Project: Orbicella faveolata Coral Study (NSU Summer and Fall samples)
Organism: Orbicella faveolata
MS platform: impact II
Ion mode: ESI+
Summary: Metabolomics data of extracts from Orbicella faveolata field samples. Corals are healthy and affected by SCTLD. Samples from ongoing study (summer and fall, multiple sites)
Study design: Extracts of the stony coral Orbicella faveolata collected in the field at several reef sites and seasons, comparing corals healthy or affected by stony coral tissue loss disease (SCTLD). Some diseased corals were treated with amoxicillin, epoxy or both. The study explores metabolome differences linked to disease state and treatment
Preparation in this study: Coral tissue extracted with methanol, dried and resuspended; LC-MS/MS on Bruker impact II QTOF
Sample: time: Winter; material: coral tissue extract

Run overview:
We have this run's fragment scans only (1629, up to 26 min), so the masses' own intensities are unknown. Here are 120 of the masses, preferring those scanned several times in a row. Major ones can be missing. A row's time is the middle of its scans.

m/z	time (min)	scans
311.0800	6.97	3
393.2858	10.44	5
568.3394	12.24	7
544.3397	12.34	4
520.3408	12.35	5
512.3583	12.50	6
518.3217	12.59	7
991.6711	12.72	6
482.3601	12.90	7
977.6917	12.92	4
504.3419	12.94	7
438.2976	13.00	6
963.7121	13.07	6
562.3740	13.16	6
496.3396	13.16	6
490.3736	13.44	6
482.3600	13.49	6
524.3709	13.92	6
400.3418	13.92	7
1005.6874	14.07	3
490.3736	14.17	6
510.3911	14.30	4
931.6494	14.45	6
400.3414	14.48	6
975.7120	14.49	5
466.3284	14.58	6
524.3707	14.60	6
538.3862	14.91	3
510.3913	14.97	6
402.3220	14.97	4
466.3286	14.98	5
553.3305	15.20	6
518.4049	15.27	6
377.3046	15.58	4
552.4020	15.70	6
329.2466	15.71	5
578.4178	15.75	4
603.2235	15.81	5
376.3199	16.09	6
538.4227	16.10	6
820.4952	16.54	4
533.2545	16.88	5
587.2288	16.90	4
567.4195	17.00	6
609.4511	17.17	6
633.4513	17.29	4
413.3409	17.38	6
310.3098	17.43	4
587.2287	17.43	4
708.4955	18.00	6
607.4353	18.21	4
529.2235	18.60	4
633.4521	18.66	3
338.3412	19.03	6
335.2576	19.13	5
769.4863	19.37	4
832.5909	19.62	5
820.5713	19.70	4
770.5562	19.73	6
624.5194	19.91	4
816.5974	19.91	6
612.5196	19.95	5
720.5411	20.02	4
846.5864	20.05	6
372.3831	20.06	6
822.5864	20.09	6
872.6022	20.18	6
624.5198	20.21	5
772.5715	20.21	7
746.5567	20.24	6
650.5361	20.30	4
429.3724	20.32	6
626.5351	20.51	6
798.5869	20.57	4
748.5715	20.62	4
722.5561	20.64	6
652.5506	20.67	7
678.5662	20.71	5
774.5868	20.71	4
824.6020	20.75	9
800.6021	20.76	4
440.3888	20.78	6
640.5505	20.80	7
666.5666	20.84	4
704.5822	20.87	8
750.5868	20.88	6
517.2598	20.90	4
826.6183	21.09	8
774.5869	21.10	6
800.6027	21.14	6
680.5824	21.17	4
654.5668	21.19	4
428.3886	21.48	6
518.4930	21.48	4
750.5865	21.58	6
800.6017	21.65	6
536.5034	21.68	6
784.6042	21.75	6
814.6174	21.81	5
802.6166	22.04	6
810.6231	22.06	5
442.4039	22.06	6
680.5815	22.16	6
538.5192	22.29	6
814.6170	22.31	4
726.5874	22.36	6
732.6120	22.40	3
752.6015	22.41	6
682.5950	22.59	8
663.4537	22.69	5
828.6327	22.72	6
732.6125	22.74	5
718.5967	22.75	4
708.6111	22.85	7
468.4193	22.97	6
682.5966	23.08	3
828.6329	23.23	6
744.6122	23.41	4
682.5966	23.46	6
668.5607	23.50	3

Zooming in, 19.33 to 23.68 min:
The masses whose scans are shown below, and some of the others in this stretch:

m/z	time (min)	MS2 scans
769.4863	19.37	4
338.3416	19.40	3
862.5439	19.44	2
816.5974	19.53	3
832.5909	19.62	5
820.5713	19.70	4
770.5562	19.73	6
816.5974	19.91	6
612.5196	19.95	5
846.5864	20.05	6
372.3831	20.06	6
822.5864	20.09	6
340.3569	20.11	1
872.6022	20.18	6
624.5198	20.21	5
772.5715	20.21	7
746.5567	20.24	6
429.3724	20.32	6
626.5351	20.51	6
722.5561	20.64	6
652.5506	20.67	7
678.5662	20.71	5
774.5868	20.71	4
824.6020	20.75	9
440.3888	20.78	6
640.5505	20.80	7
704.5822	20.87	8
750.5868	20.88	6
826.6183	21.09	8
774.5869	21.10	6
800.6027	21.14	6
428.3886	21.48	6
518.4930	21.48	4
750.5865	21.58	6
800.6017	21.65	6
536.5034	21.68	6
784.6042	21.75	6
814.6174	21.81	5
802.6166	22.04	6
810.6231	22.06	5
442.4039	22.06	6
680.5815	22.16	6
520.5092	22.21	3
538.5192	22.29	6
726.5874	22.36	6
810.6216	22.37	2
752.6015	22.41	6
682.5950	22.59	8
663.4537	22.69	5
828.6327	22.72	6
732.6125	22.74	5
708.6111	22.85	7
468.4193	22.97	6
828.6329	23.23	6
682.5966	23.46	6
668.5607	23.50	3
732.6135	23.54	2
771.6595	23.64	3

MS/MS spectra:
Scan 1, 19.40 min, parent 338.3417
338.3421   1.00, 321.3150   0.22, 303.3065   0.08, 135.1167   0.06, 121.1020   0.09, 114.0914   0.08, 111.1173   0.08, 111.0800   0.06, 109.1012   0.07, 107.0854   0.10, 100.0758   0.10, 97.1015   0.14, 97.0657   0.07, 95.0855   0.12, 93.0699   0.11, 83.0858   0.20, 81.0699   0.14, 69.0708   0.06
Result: Likely formula C22H43NO ([M+H]+, ion C22H44NO+). Class: Fatty Acyls.

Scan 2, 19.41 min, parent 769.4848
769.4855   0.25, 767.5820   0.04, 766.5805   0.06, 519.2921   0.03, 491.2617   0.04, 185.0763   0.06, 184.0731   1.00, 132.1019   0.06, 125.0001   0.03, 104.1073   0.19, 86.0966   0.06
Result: Low-mass fragments fit 132.1019 C6H14NO2+, 104.1073 C5H14NO+, 86.0966 C5H12N+. Commonly read as 104.1073 (choline), though other structures fit.

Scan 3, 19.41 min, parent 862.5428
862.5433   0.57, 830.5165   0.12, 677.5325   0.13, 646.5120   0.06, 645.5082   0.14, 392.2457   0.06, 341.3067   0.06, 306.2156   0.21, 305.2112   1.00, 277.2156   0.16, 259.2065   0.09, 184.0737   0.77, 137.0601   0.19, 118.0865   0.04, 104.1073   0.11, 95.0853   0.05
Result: Best ion formula, uncertain: C44H81NO13P+.
Structure candidates for C44H80NO13P [M+H]+, most likely first: CCCCCCCCCCCCCCCCCC(=O)OCC(COP(=O)(O)OCC(N)C(=O)O)OC(=O)CCCCCCC1C(O)CC(=O)C1C=CC(O)CCCCC: 7%; CCCCCCCCCCCCCCCCCC(=O)OC(COC(=O)CCCCCCC1C(=O)CC(O)C1C=CC(O)CCCCC)COP(=O)(O)OCC(N)C(=O)O: 5%; not listed: 88%

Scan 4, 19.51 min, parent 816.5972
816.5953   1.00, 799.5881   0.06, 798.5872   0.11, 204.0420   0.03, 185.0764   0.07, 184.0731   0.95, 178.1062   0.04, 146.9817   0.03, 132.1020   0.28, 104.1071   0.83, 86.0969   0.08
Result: Precursor loses H2O to 798.5872. Low-mass fragments fit 132.1020 C6H14NO2+, 104.1071 C5H14NO+, 86.0969 C5H12N+. Commonly read as 104.1071 (choline), though other structures fit.

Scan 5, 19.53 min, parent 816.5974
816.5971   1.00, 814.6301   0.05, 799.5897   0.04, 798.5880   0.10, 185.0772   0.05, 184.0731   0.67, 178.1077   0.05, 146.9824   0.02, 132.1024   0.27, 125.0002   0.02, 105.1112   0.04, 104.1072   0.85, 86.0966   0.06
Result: Precursor loses H2O to 798.5880. Low-mass fragments fit 132.1024 C6H14NO2+, 104.1072 C5H14NO+, 86.0966 C5H12N+. Commonly read as 104.1072 (choline), though other structures fit.

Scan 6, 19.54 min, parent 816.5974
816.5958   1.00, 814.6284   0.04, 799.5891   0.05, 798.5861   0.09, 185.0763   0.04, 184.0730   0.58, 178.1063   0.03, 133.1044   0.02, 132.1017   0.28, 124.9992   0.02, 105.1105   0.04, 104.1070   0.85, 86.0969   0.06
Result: Precursor loses H2O to 798.5861. Low-mass fragments fit 104.1070 C5H14NO+, 86.0969 C5H12N+. Commonly read as 104.1070 (choline), though other structures fit.

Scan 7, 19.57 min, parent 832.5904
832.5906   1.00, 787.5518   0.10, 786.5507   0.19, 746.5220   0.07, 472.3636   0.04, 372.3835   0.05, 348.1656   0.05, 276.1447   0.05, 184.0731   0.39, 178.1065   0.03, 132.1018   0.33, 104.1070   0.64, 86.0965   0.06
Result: Precursor loses C2H6O to 786.5507. Low-mass fragments fit 104.1070 C5H14NO+, 86.0965 C5H12N+. Commonly read as 104.1070 (choline), though other structures fit.

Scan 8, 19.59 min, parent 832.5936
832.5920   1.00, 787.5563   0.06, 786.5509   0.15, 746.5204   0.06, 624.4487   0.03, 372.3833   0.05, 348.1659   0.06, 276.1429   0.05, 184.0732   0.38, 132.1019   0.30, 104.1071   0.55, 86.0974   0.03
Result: Precursor loses C2H6O to 786.5509. Low-mass fragments fit 132.1019 C6H14NO2+, 104.1071 C5H14NO+. Commonly read as 104.1071 (choline), though other structures fit.

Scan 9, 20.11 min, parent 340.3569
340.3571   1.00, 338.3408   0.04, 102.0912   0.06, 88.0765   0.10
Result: Likely formula C22H45NO ([M+H]+, ion C22H46NO+).
Structure candidates for C22H45NO [M+H]+, most likely first: Docosanamide, CCCCCCCCCCCCCCCCCCCCCC(N)=O: 41%; not listed: 59%

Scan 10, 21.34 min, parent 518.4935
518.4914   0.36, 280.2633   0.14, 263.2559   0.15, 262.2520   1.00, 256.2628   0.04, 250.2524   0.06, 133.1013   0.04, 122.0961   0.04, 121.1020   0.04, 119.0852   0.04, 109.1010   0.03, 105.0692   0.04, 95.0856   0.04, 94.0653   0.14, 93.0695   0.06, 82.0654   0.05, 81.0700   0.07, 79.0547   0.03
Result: The ion is C34H64NO2+.

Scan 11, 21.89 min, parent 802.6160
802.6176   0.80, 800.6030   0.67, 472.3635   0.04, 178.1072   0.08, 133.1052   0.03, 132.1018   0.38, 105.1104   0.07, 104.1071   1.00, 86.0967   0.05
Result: Likely formula C48H83NO8 ([M+H]+, ion C48H84NO8+). Class: Glycerolipids.

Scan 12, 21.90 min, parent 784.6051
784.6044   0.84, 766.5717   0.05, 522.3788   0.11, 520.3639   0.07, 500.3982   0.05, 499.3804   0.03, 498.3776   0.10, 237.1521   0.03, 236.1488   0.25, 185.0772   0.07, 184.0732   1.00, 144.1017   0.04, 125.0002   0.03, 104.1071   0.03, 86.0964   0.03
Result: Level 3: DGTS 38:6 | C48H81NO7 | [M+H]+.

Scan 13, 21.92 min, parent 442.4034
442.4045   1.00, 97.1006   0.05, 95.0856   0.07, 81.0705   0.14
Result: The ion is C30H52NO+.

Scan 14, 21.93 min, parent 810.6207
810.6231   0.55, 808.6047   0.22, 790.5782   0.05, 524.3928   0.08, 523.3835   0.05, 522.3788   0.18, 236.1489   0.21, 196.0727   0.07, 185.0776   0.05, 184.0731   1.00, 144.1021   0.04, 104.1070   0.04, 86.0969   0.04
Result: DGTS or DGTA betaine lipid; DGTS 40:7; C50H83NO7; [M+H]+.

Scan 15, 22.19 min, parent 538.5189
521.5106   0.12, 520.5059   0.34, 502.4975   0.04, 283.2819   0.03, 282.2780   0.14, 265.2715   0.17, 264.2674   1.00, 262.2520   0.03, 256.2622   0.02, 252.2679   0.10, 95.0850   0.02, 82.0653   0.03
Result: Lipid: Cer 18:1;O2/16:0 (C34H67NO3, [M+H]+). Double-bond positions are not determined.

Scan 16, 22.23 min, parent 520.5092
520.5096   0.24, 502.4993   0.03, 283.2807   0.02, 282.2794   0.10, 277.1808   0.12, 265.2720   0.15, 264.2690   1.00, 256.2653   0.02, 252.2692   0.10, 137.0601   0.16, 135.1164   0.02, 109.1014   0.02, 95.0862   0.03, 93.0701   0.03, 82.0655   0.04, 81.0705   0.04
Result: Appears at about the same time as scan 15, and the two masses fit one molecule, C34H67NO3, as [M+H]+ there and [M+H-H2O]+ here. That would make the ion C34H66NO2+.

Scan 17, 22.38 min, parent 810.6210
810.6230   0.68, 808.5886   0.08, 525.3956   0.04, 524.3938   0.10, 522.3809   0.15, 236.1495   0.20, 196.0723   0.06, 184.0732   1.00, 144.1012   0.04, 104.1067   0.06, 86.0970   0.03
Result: DGTS 40:7, C50H83NO7, [M+H]+; DGTS or DGTA betaine lipid by its class-specific fragments. Sum composition; the individual chains are not resolved.

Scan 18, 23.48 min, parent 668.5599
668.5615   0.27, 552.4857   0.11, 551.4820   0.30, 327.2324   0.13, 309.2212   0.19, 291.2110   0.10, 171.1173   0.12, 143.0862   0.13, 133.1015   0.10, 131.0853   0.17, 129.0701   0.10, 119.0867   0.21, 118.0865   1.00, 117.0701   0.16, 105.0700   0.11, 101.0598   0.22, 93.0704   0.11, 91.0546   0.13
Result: Ranked ion formulas (unconfirmed): C43H74NO4+, score 0.75. Low-mass fragments fit 143.0862 C11H11+, 131.0853 C10H11+, 118.0865 C5H12NO2+, 117.0701 C9H9+, 101.0598 C5H9O2+.

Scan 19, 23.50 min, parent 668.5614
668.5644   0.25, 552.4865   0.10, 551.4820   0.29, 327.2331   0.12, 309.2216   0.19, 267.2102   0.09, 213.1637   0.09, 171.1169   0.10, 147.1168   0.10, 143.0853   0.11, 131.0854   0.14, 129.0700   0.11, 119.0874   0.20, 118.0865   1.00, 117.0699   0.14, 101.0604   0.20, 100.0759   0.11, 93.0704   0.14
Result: Ranked ion formulas (unconfirmed): C43H74NO4+, score 0.73. Low-mass fragments fit 131.0854 C10H11+, 118.0865 C5H12NO2+, 117.0699 C9H9+, 101.0604 C5H9O2+, 93.0704 C7H9+.

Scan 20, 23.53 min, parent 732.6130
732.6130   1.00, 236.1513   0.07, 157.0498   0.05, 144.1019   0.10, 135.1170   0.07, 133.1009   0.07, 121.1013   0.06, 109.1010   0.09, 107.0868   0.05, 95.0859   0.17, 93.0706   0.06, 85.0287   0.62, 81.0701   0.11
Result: Low-mass fragments fit 144.1019 C7H14NO2+, 109.1010 C8H13+, 95.0859 C7H11+, 85.0287 C4H5O2+, 81.0701 C6H9+.

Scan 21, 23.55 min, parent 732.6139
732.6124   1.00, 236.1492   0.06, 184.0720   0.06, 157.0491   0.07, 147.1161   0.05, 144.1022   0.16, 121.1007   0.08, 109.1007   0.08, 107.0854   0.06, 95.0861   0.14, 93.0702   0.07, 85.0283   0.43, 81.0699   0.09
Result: Ranked ion formulas (unconfirmed): C45H82NO6+, score 0.80. Low-mass fragments fit 144.1022 C7H14NO2+, 121.1007 C9H13+, 95.0861 C7H11+, 85.0283 C4H5O2+, 81.0699 C6H9+.

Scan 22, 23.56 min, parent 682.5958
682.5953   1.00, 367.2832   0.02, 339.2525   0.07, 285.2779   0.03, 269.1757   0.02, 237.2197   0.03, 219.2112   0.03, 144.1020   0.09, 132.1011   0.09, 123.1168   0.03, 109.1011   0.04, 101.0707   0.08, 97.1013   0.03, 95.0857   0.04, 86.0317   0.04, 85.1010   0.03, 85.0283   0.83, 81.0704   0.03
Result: Low-mass fragments fit 144.1020 C7H14NO2+, 101.0707 C4H9N2O+, 85.0283 C4H5O2+.

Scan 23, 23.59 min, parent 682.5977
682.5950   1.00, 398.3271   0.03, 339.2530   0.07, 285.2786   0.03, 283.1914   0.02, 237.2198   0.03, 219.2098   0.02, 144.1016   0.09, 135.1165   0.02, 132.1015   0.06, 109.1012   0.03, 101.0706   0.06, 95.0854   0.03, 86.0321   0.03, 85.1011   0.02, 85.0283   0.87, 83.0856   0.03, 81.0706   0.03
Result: Low-mass fragments fit 101.0706 C4H9N2O+, 85.0283 C4H5O2+.

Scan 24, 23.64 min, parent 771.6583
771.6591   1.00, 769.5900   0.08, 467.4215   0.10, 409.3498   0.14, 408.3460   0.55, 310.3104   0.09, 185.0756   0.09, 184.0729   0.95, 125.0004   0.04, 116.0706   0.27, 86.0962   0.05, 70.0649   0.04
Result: Low-mass fragments fit 116.0706 C5H10NO2+, 86.0962 C5H12N+.

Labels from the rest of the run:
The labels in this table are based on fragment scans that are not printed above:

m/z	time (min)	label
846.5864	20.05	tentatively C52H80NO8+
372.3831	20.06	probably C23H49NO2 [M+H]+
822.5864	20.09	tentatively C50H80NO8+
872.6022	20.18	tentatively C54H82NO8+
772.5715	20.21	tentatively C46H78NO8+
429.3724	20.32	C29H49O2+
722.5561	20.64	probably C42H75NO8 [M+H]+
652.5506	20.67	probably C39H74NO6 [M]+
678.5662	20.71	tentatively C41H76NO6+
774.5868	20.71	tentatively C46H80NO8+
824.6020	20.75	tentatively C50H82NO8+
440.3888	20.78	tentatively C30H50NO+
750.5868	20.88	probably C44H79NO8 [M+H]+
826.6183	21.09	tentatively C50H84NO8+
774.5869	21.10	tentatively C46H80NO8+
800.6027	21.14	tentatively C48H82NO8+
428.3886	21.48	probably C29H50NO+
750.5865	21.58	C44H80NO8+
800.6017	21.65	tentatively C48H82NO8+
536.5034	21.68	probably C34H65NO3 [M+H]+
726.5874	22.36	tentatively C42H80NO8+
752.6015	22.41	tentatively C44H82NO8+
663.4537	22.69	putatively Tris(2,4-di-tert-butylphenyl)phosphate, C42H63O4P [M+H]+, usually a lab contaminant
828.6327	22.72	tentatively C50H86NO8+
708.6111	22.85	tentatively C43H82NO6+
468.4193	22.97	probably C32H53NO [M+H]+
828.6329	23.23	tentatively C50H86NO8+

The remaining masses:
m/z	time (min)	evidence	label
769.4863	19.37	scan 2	not assigned
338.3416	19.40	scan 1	probably C22H43NO [M+H]+
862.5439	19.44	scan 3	tentatively C44H81NO13P+
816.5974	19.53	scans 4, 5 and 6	not assigned
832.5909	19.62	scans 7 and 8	not assigned
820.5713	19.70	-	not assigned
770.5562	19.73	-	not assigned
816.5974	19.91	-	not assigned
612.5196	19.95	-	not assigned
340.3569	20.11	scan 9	probably C22H45NO [M+H]+
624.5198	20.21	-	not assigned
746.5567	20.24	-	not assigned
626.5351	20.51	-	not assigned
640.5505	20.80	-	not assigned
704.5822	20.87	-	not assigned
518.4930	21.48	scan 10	C34H64NO2+
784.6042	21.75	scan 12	DGTS 38:6, C48H81NO7 [M+H]+
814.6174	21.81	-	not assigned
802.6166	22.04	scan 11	probably C48H83NO8 [M+H]+
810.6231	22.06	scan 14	DGTS 40:7, C50H83NO7 [M+H]+
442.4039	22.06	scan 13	C30H52NO+
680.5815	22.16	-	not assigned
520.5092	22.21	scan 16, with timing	probably [M+H-H2O]+ of the molecule that gives 538.5192 (Cer 18:1;O2/16:0)
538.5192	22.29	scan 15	Cer 18:1;O2/16:0, C34H67NO3 [M+H]+
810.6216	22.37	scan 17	DGTS 40:7, C50H83NO7 [M+H]+
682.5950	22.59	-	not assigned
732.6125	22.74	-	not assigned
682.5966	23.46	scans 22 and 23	not assigned
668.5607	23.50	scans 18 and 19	not assigned
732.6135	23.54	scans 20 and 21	not assigned
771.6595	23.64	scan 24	not assigned

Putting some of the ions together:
- At 22.29 min, 2 masses probably come from one molecule, Cer 18:1;O2/16:0 (C34H67NO3): 538.5192 [M+H]+ and 520.5092 [M+H-H2O]+.